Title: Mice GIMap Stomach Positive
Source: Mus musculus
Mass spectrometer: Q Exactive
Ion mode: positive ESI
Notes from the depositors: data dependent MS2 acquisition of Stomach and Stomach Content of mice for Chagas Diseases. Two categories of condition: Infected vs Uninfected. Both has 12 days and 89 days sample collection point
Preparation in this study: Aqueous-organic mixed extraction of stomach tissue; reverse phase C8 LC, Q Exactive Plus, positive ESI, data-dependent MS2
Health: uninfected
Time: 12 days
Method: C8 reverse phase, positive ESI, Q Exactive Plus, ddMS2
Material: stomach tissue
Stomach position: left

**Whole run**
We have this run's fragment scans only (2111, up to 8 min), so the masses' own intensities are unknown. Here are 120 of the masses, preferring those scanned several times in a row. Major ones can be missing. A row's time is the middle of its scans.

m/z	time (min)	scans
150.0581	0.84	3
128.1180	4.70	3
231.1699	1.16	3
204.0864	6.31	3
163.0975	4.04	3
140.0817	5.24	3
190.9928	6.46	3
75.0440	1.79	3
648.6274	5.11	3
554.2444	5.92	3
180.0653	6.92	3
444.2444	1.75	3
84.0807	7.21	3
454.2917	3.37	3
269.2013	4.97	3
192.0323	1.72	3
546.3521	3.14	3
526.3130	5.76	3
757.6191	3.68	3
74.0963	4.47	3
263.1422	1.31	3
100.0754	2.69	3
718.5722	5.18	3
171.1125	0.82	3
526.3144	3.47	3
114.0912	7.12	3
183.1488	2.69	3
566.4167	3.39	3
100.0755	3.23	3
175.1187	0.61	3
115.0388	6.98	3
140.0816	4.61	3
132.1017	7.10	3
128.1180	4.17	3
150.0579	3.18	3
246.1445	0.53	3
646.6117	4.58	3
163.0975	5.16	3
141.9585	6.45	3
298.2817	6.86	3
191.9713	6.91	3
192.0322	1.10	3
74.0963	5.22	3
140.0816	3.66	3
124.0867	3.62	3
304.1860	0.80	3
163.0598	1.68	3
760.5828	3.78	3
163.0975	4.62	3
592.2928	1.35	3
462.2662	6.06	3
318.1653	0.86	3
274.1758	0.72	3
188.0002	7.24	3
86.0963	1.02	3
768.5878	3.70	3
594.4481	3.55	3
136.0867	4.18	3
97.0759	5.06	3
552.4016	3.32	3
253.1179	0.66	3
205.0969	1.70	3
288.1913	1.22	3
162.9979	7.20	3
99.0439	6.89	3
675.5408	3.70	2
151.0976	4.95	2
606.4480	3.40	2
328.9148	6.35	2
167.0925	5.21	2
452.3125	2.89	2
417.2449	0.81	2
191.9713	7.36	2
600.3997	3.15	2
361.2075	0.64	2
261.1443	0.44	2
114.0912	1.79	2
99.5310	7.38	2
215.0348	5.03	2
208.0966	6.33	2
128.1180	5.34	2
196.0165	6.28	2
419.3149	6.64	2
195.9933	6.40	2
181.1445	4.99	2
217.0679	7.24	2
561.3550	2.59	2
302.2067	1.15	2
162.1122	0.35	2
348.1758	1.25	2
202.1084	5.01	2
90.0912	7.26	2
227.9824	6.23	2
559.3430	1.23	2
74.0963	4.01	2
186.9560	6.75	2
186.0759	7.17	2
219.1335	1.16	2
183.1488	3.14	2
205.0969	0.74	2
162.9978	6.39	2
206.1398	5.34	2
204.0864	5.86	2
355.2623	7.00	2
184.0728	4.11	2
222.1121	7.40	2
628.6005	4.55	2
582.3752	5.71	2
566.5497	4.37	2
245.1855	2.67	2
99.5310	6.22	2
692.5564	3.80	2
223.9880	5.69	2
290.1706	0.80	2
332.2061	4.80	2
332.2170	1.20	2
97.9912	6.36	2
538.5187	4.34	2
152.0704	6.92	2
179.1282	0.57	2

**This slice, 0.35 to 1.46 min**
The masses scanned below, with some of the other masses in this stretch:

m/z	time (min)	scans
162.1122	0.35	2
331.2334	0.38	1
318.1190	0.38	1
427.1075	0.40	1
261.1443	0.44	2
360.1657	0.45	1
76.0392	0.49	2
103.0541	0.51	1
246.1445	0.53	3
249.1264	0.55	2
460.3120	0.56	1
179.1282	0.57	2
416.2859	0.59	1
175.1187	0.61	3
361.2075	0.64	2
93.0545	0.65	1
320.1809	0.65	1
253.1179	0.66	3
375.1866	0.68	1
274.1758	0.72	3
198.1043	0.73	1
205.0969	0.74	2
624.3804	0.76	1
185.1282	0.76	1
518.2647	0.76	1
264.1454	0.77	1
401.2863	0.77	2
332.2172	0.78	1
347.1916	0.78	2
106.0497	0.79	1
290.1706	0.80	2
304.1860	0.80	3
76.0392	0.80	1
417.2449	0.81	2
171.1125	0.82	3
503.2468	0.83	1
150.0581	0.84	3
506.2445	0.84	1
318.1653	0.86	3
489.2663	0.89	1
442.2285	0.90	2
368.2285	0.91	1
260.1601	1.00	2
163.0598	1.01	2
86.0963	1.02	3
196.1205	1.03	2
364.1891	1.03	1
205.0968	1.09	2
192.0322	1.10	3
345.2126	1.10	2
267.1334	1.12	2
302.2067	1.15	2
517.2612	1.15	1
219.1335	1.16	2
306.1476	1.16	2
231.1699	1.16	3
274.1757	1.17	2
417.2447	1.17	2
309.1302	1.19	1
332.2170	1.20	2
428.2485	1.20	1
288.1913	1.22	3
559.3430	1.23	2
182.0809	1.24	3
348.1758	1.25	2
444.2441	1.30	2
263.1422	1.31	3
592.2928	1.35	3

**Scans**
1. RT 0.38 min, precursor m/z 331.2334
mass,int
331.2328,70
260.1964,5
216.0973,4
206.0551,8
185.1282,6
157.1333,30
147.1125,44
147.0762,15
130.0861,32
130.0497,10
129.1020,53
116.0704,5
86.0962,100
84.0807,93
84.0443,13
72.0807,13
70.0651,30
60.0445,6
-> [M+H]+ of C15H30N4O4; a weak lead is alanylisoleucyllysine, CCC(C)C(NC(=O)C(C)N)C(=O)NC(CCCCN)C(=O)O or something close to it. (p = 0.51). Likely class: Polypeptides.
Assigned peaks:
- 60.0445 = C2H6NO+
- 70.0651 = C4H8N+
- 72.0807 = C4H10N+
- 84.0443 = C4H6NO+
- 84.0807 = C5H10N+
- 86.0962 = C5H12N+
- 116.0704 = C5H10NO2+
- 129.1020 = C6H13N2O+
- 130.0497 = C5H8NO3+
- 130.0861 = C6H12NO2+
- 147.0762 = C5H11N2O3+ (loss of C10H20N2O)
- 147.1125 = C6H15N2O2+ (loss of C9H16N2O2)
- 157.1333 = C8H17N2O+ (loss of C7H14N2O3)
- 185.1282 = C9H17N2O2+ (loss of C6H14N2O2)
- 216.0973 = C8H14N3O4+ (loss of C7H17N)
- 260.1964 = C12H26N3O3+ (loss of C3H5NO)
- 331.2328 = precursor
Candidates for C15H30N4O4 [M+H]+, with the chance of each:
- alanylisoleucyllysine, CCC(C)C(NC(=O)C(C)N)C(=O)NC(CCCCN)C(=O)O (0.08)
- alanylleucyllysine, CC(C)CC(NC(=O)C(C)N)C(=O)NC(CCCCN)C(=O)O (0.06)
- something else (0.86)

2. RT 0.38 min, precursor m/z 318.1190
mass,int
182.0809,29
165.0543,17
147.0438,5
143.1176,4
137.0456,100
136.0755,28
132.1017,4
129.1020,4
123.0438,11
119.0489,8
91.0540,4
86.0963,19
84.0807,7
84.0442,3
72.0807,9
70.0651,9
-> Formula candidates: C14H16N5O4+, score 0.64. Top candidate: [M+H]+ of C14H15N5O4. Under C14H16N5O4+: assigned ions: 182.0809 C9H12NO3+, 165.0543 C9H9O3+, 147.0438 C9H7O2+, 137.0456 C5H5N4O+, 136.0755 C8H10NO+, 123.0438 C7H7O2+, 119.0489 C8H7O+, 84.0807 C5H10N+, 72.0807 C4H10N+, 70.0651 C4H8N+.

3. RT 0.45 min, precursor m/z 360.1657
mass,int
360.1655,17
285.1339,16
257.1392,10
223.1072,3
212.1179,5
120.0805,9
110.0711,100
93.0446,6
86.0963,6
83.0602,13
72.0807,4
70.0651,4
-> Likely NC(Cc1cnc[nH]1)C(=O)NC(Cc1ccccc1)C(=O)NCC(=O)O or a close isomer (C17H21N5O4, [M+H]+). (p = 0.77). Likely class: Polypeptides.
Assigned peaks:
- 83.0602 = C4H7N2+
- 86.0963 = C5H12N+
- 93.0446 = C5H5N2+
- 110.0711 = C5H8N3+
- 120.0805 = C8H10N+
- 212.1179 = C13H14N3+ (loss of C4H8N2O4)
- 257.1392 = C14H17N4O+ (loss of C3H5NO3)
- 285.1339 = C15H17N4O2+ (loss of C2H5NO2)
- 360.1655 = precursor

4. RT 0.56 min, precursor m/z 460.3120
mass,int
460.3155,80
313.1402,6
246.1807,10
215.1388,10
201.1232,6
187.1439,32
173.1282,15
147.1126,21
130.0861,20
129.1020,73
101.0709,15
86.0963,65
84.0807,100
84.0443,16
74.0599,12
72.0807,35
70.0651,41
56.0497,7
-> Formula candidates: C21H42N5O6+, score 0.53. Top candidate: [M+H]+ of C21H41N5O6. Under C21H42N5O6+: peaks explained: 246.1807 C11H24N3O3+, 215.1388 C10H19N2O3+, 201.1232 C9H17N2O3+, 187.1439 C9H19N2O2+, 173.1282 C8H17N2O2+, 147.1126 C6H15N2O2+, 130.0861 C6H12NO2+, 129.1020 C6H13N2O+, 101.0709 C4H9N2O+, 86.0963 C5H12N+, 84.0807 C5H10N+, 84.0443 C4H6NO+, 74.0599 C3H8NO+, 72.0807 C4H10N+, 70.0651 C4H8N+, 56.0497 C3H6N+. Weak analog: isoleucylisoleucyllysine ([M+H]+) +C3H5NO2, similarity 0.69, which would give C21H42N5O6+.

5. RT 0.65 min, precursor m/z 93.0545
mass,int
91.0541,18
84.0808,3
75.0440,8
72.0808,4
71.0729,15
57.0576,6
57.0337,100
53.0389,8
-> Likely Glycerol, OCC(O)CO (C3H8O3, [M+H]+). (p = 0.80). Likely class: Organooxygen compounds.
Assigned peaks:
- 57.0337 = C3H5O+ (loss of 2 H2O)
- 75.0440 = C3H7O2+ (loss of H2O)
Candidates for C3H8O3 [M+H]+, with the chance of each:
- Glycerol, OCC(O)CO (0.80)
- something else (0.20)

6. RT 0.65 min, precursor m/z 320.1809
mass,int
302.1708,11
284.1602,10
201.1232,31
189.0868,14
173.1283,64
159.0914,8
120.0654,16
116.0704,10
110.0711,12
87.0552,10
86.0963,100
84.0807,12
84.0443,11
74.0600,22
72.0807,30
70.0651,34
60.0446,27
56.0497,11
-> Ion C13H26N3O6+, likely [M+H]+ of C13H25N3O6; structure open. This scan alone may not settle the call. (p = 0.91).
Assigned peaks:
- 56.0497 = C3H6N+
- 60.0446 = C2H6NO+
- 70.0651 = C4H8N+
- 72.0807 = C4H10N+
- 74.0600 = C3H8NO+
- 84.0443 = C4H6NO+
- 84.0807 = C5H10N+
- 86.0963 = C5H12N+
- 87.0552 = C3H7N2O+
- 110.0711 = C5H8N3+
- 116.0704 = C5H10NO2+
- 120.0654 = C4H10NO3+
- 159.0914 = C10H11N2+
- 173.1283 = C8H17N2O2+ (loss of C5H9NO4)
- 189.0868 = C7H13N2O4+ (loss of C6H13NO2)
- 201.1232 = C9H17N2O3+ (loss of C4H9NO3)
- 284.1602 = C13H22N3O4+ (loss of 2 H2O)
- 302.1708 = C13H24N3O5+ (loss of H2O)
Candidates for C13H25N3O6 [M+H]+, with the chance of each:
- Ser-Thr-Ile, CCC(C)C(NC(=O)C(NC(=O)C(N)CO)C(C)O)C(=O)O (0.06)
- Ser-Thr-Leu, CC(C)CC(NC(=O)C(NC(=O)C(N)CO)C(C)O)C(=O)O (0.04)
- something else (0.90)

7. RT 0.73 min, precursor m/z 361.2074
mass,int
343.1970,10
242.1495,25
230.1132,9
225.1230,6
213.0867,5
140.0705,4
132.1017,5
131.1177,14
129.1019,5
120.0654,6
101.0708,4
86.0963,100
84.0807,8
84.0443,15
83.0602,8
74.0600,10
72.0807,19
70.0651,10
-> [M+H]+ of C15H28N4O6; a weak lead is Ile-Gln-Thr, CCC(C)C(N)C(=O)NC(CCC(N)=O)C(=O)NC(C(=O)O)C(C)O or something close to it. (p = 0.51).
Assigned peaks:
- 70.0651 = C4H8N+
- 72.0807 = C4H10N+
- 74.0600 = C3H8NO+
- 83.0602 = C4H7N2+
- 84.0443 = C4H6NO+
- 84.0807 = C5H10N+
- 86.0963 = C5H12N+
- 101.0708 = C4H9N2O+
- 120.0654 = C4H10NO3+
- 129.1019 = C6H13N2O+
- 131.1177 = C6H15N2O+
- 132.1017 = C6H14NO2+
- 140.0705 = C7H10NO2+
- 213.0867 = C9H13N2O4+ (loss of C6H16N2O2)
- 225.1230 = C11H17N2O3+ (loss of C4H12N2O3)
- 230.1132 = C9H16N3O4+ (loss of C6H13NO2)
- 242.1495 = C11H20N3O3+ (loss of C4H9NO3)
- 343.1970 = C15H27N4O5+ (loss of H2O)
Candidates for C15H28N4O6 [M+H]+, with the chance of each:
- Ile-Gln-Thr, CCC(C)C(N)C(=O)NC(CCC(N)=O)C(=O)NC(C(=O)O)C(C)O (0.25)
- Leu-Gln-Thr, CC(C)CC(N)C(=O)NC(CCC(N)=O)C(=O)NC(C(=O)O)C(C)O (0.07)
- something else (0.68)

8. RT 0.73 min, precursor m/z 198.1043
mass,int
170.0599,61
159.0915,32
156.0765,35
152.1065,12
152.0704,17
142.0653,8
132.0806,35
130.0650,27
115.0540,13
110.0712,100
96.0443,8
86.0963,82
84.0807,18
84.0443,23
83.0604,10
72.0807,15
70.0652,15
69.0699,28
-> By mass alone: 142.0653 C10H8N+, 130.0650 C9H8N+, 115.0540 C9H7+, 110.0712 C5H8N3+, 86.0963 C5H12N+, 84.0807 C5H10N+, 83.0604 C4H7N2+, 72.0807 C4H10N+, 70.0652 C4H8N+, 69.0699 C5H9+.

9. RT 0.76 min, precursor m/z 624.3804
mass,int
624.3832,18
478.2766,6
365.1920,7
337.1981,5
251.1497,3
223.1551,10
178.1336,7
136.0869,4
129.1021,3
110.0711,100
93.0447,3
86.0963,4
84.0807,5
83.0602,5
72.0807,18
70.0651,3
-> By mass alone: 110.0711 C5H8N3+, 84.0807 C5H10N+, 83.0602 C4H7N2+, 72.0807 C4H10N+.

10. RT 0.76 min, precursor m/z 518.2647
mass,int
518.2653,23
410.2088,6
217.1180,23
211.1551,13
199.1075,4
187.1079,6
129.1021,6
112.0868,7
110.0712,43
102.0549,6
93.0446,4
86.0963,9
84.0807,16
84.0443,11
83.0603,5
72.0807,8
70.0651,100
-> By mass alone: 129.1021 C6H13N2O+, 112.0868 C5H10N3+, 110.0712 C5H8N3+, 102.0549 C4H8NO2+, 86.0963 C5H12N+, 84.0807 C5H10N+, 84.0443 C4H6NO+, 72.0807 C4H10N+, 70.0651 C4H8N+.

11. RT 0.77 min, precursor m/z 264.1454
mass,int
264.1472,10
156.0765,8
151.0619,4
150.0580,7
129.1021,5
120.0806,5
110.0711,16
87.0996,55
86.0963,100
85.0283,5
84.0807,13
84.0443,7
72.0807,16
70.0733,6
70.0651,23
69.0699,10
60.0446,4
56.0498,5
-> By mass alone: 156.0765 C6H10N3O2+, 129.1021 C6H13N2O+, 110.0711 C5H8N3+, 86.0963 C5H12N+, 84.0807 C5H10N+, 84.0443 C4H6NO+, 72.0807 C4H10N+, 70.0651 C4H8N+, 69.0699 C5H9+.

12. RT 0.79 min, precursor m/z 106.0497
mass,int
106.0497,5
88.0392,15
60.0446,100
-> Likely SERINE, NC(CO)C(=O)O (C3H7NO3, [M+H]+). (p = 0.82). Likely class: Carboxylic acids and derivatives.
Assigned peaks:
- 60.0446 = C2H6NO+ (loss of CH2O2)
- 88.0392 = C3H6NO2+ (loss of H2O)
- 106.0497 = precursor
Candidates for C3H7NO3 [M+H]+, with the chance of each:
- SERINE, NC(CO)C(=O)O (0.82)
- something else (0.18)

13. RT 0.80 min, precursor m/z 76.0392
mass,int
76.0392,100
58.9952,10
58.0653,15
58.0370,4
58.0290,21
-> Ion C2H6NO2+, likely [M+H]+ of C2H5NO2; structure open.

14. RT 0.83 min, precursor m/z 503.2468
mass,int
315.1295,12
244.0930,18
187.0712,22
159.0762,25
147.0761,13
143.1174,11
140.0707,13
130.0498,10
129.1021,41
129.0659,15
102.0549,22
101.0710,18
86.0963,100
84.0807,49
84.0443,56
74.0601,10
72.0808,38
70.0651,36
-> Best ion formula, uncertain: C20H35N6O9+. This scan alone may not settle the call. (p = 0.56).
Assigned peaks:
- 70.0651 = C4H8N+
- 72.0808 = C4H10N+
- 74.0601 = C3H8NO+
- 84.0443 = C4H6NO+
- 84.0807 = C5H10N+
- 86.0963 = C5H12N+
- 101.0710 = C4H9N2O+
- 102.0549 = C4H8NO2+
- 129.0659 = C5H9N2O2+
- 129.1021 = C6H13N2O+
- 130.0498 = C5H8NO3+
- 140.0707 = C7H10NO2+
- 143.1174 = C7H15N2O+
- 147.0761 = C5H11N2O3+
- 159.0762 = C6H11N2O3+
- 187.0712 = C7H11N2O4+
- 244.0930 = C9H14N3O5+
- 315.1295 = C12H19N4O6+ (loss of C8H16N2O3)

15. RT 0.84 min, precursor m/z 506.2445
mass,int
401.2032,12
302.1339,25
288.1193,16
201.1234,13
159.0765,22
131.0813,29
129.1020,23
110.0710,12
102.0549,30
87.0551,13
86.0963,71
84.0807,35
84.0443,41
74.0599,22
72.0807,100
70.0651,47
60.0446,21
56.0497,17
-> Best ion formula, uncertain: C20H36N5O10+. (p = 0.65).
Assigned peaks:
- 56.0497 = C3H6N+
- 60.0446 = C2H6NO+
- 70.0651 = C4H8N+
- 72.0807 = C4H10N+
- 74.0599 = C3H8NO+
- 84.0443 = C4H6NO+
- 84.0807 = C5H10N+
- 86.0963 = C5H12N+
- 87.0551 = C3H7N2O+
- 102.0549 = C4H8NO2+
- 110.0710 = C5H8N3+
- 129.1020 = C6H13N2O+
- 131.0813 = C5H11N2O2+
- 159.0765 = C6H11N2O3+
- 201.1234 = C9H17N2O3+
- 288.1193 = C11H18N3O6+
- 302.1339 = C12H20N3O6+
- 401.2032 = C17H29N4O7+ (loss of C3H7NO3)

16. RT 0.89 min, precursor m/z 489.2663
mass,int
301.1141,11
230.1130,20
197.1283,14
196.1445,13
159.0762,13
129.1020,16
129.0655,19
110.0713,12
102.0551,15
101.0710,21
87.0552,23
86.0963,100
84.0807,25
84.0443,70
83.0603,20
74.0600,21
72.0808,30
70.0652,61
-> Best ion formula, uncertain: C20H37N6O8+. This ion alone may not settle the call. (p = 0.76).
Assigned peaks:
- 70.0652 = C4H8N+
- 72.0808 = C4H10N+
- 74.0600 = C3H8NO+
- 83.0603 = C4H7N2+
- 84.0443 = C4H6NO+
- 84.0807 = C5H10N+
- 86.0963 = C5H12N+
- 87.0552 = C3H7N2O+
- 101.0710 = C4H9N2O+
- 102.0551 = C4H8NO2+
- 110.0713 = C5H8N3+
- 129.0655 = C5H9N2O2+
- 129.1020 = C6H13N2O+
- 159.0762 = C6H11N2O3+
- 196.1445 = C10H18N3O+
- 197.1283 = C10H17N2O2+
- 230.1130 = C9H16N3O4+
- 301.1141 = C11H17N4O6+ (loss of C9H20N2O2)

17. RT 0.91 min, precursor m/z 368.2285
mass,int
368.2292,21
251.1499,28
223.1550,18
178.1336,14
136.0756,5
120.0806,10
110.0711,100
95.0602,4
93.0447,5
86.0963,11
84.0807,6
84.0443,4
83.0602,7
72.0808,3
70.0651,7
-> Ion C17H30N5O4+, likely [M+H]+ of C17H29N5O4; structure open. (p = 0.96).
Assigned peaks:
- 70.0651 = C4H8N+
- 83.0602 = C4H7N2+
- 84.0807 = C5H10N+
- 86.0963 = C5H12N+
- 93.0447 = C5H5N2+
- 95.0602 = C5H7N2+
- 110.0711 = C5H8N3+
- 120.0806 = C8H10N+
- 136.0756 = C8H10NO+
- 178.1336 = C10H16N3+ (loss of C7H14N2O4)
- 223.1550 = C11H19N4O+ (loss of C6H11NO3)
- 251.1499 = C12H19N4O2+ (loss of C5H11NO2)
- 368.2292 = precursor
Candidates for C17H29N5O4 [M+H]+, with the chance of each:
- CC(C)CC(NC(=O)C(NC(=O)C(N)Cc1cnc[nH]1)C(C)C)C(=O)O (0.12)
- CCC(C)C(NC(=O)C(NC(=O)C(N)Cc1cnc[nH]1)C(C)C)C(=O)O (0.09)
- something else (0.79)

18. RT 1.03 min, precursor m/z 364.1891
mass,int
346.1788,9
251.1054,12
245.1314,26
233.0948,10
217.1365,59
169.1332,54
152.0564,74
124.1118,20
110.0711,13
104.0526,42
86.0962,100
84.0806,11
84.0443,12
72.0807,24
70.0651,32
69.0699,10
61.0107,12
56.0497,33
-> [M+H]+ of C15H29N3O5S; a weak lead is Leu-Thr-Met, CSCCC(NC(=O)C(NC(=O)C(N)CC(C)C)C(C)O)C(=O)O or something close to it. (p = 0.51).
Assigned peaks:
- 56.0497 = C3H6N+
- 61.0107 = C2H5S+
- 69.0699 = C5H9+
- 70.0651 = C4H8N+
- 72.0807 = C4H10N+
- 84.0443 = C4H6NO+
- 84.0806 = C5H10N+
- 86.0962 = C5H12N+
- 104.0526 = C4H10NS+
- 110.0711 = C5H8N3+
- 124.1118 = C8H14N+
- 169.1332 = C9H17N2O+ (loss of C6H13NO4S)
- 217.1365 = C10H21N2OS+ (loss of C5H9NO4)
- 233.0948 = C9H17N2O3S+ (loss of C6H13NO2)
- 245.1314 = C11H21N2O2S+ (loss of C4H9NO3)
- 251.1054 = C9H19N2O4S+ (loss of C6H11NO)
- 346.1788 = C15H28N3O4S+ (loss of H2O)

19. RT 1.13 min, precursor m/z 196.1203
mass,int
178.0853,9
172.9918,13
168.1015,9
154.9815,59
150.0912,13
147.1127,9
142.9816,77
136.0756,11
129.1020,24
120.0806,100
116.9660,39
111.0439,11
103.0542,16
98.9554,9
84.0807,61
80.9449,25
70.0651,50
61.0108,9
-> By mass alone: 150.0912 C9H12NO+, 136.0756 C8H10NO+, 129.1020 C6H13N2O+, 120.0806 C8H10N+.

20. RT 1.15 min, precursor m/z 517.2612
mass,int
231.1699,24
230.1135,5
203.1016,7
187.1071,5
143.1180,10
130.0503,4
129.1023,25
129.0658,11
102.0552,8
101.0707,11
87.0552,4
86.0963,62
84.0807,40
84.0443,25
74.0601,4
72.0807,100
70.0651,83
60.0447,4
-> Best ion formula, uncertain: C21H37N6O9+. (p = 0.69).
Assigned peaks:
- 60.0447 = C2H6NO+
- 70.0651 = C4H8N+
- 72.0807 = C4H10N+
- 74.0601 = C3H8NO+
- 84.0443 = C4H6NO+
- 84.0807 = C5H10N+
- 86.0963 = C5H12N+
- 87.0552 = C3H7N2O+
- 101.0707 = C4H9N2O+
- 102.0552 = C4H8NO2+
- 129.0658 = C5H9N2O2+
- 129.1023 = C6H13N2O+
- 143.1180 = C7H15N2O+
- 187.1071 = C8H15N2O3+
- 203.1016 = C8H15N2O4+
- 230.1135 = C9H16N3O4+
- 231.1699 = C11H23N2O3+

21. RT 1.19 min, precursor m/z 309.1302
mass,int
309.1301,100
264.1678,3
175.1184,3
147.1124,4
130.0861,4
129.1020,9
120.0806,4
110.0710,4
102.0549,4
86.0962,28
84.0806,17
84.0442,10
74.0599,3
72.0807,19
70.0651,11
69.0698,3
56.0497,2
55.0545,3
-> By mass alone: 147.1124 C6H15N2O2+, 130.0861 C6H12NO2+, 129.1020 C6H13N2O+, 120.0806 C8H10N+, 110.0710 C5H8N3+, 102.0549 C4H8NO2+, 86.0962 C5H12N+, 84.0806 C5H10N+, 84.0442 C4H6NO+, 74.0599 C3H8NO+, 72.0807 C4H10N+, 70.0651 C4H8N+, 69.0698 C5H9+, 56.0497 C3H6N+, 55.0545 C4H7+. Formula candidates: C12H17N6O4+, score 0.31.

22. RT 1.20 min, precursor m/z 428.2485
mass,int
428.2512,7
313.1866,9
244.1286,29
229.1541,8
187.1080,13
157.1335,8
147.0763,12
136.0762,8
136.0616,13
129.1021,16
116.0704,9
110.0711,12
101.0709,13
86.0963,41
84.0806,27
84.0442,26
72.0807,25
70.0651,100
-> Best ion formula, uncertain: C19H34N5O6+. This ion alone may not settle the call. (p = 0.63).
Assigned peaks:
- 70.0651 = C4H8N+
- 72.0807 = C4H10N+
- 84.0442 = C4H6NO+
- 84.0806 = C5H10N+
- 86.0963 = C5H12N+
- 101.0709 = C4H9N2O+
- 110.0711 = C5H8N3+
- 116.0704 = C5H10NO2+
- 129.1021 = C6H13N2O+
- 136.0616 = C5H6N5+
- 136.0762 = C8H10NO+
- 147.0763 = C5H11N2O3+
- 157.1335 = C8H17N2O+
- 187.1080 = C8H15N2O3+
- 229.1541 = C11H21N2O3+ (loss of C8H13N3O3)
- 244.1286 = C10H18N3O4+ (loss of C9H16N2O2)
- 313.1866 = C14H25N4O4+ (loss of C5H9NO2)
- 428.2512 = precursor

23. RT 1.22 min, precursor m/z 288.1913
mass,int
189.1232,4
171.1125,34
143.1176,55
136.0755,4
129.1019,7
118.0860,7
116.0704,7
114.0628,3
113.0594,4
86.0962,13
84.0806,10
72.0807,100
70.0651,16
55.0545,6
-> [M+H]+ of C13H25N3O4; a weak lead is Val-Ala-Val, CC(NC(=O)C(N)C(C)C)C(=O)NC(C(=O)O)C(C)C or something close to it. (p = 0.52). Likely class: Polypeptides.
Assigned peaks:
- 55.0545 = C4H7+
- 70.0651 = C4H8N+
- 72.0807 = C4H10N+
- 84.0806 = C5H10N+
- 86.0962 = C5H12N+
- 113.0594 = C6H9O2+ (loss of C7H17N3O2)
- 116.0704 = C5H10NO2+ (loss of C8H16N2O2)
- 118.0860 = C5H12NO2+ (loss of C8H14N2O2)
- 129.1019 = C6H13N2O+ (loss of C7H13NO3)
- 143.1176 = C7H15N2O+ (loss of C6H11NO3)
- 171.1125 = C8H15N2O2+ (loss of C5H11NO2)
- 189.1232 = C8H17N2O3+ (loss of C5H9NO)

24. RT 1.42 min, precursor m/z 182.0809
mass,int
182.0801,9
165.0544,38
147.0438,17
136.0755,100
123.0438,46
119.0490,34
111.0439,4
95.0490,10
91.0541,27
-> Ion formula C9H12NO3+; adduct and structure open. (p = 1.00). Likely class: Carboxylic acids and derivatives.
Assigned peaks:
- 91.0541 = C7H7+ (loss of C2H5NO3)
- 95.0490 = C6H7O+ (loss of C3H5NO2)
- 111.0439 = C6H7O2+ (loss of C3H5NO)
- 119.0490 = C8H7O+ (loss of CH5NO2)
- 123.0438 = C7H7O2+ (loss of C2H5NO)
- 136.0755 = C8H10NO+ (loss of CH2O2)
- 147.0438 = C9H7O2+ (loss of H2O + NH3)
- 165.0544 = C9H9O3+ (loss of NH3)
- 182.0801 = precursor

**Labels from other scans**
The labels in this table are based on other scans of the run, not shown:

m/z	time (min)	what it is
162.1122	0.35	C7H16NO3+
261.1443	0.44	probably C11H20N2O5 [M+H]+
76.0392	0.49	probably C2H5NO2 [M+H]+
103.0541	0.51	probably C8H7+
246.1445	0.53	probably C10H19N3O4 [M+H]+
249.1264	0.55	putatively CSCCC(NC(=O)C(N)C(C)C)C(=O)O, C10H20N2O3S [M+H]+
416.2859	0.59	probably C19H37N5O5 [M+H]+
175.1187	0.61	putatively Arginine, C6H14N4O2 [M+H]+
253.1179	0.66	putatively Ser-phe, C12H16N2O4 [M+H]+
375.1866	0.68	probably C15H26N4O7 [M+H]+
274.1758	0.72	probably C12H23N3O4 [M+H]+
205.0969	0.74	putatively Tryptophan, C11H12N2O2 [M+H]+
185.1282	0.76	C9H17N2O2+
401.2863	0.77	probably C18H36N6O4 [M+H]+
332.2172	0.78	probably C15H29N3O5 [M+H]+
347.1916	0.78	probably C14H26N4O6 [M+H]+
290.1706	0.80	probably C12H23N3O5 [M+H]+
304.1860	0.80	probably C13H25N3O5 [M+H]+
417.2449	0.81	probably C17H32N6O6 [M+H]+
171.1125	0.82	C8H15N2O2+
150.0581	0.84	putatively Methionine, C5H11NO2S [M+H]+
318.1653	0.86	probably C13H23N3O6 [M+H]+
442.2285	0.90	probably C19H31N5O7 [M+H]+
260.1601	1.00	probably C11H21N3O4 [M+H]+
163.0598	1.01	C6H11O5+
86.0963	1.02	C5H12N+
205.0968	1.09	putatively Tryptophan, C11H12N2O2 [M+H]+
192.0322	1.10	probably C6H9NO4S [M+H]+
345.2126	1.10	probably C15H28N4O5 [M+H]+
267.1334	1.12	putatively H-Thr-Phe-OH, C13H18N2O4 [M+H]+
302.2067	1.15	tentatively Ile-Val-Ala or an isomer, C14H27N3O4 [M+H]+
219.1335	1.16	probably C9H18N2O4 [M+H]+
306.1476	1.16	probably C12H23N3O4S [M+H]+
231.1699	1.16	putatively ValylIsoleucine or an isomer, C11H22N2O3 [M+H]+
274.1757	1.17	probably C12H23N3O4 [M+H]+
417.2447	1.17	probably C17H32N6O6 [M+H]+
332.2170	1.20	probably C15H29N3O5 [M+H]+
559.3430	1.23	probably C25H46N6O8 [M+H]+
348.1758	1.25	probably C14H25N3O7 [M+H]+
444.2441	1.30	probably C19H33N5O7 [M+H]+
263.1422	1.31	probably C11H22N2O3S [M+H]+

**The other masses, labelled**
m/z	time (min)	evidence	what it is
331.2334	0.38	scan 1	tentatively alanylisoleucyllysine or an isomer, C15H30N4O4 [M+H]+
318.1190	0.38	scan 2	unknown
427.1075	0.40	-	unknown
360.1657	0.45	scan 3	likely NC(Cc1cnc[nH]1)C(=O)NC(Cc1ccccc1)C(=O)NCC(=O)O or an isomer, C17H21N5O4 [M+H]+
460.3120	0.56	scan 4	unknown
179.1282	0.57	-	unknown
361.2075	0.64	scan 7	tentatively Ile-Gln-Thr or an isomer, C15H28N4O6 [M+H]+
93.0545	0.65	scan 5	likely Glycerol, C3H8O3 [M+H]+
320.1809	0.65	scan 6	probably C13H25N3O6 [M+H]+
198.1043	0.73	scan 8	unknown
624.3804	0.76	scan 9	unknown
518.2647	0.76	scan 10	unknown
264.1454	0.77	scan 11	unknown
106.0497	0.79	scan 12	likely SERINE, C3H7NO3 [M+H]+
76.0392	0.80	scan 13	probably C2H5NO2 [M+H]+
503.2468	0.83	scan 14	tentatively C20H35N6O9+
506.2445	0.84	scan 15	tentatively C20H36N5O10+
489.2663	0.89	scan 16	tentatively C20H37N6O8+
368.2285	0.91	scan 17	probably C17H29N5O4 [M+H]+
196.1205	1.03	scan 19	unknown
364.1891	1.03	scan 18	tentatively Leu-Thr-Met or an isomer, C15H29N3O5S [M+H]+
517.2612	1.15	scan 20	tentatively C21H37N6O9+
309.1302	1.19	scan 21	unknown
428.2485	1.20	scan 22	tentatively C19H34N5O6+
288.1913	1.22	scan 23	tentatively Val-Ala-Val or an isomer, C13H25N3O4 [M+H]+
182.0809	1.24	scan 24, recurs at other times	C9H12NO3+ (perhaps background, or a peak's tail)
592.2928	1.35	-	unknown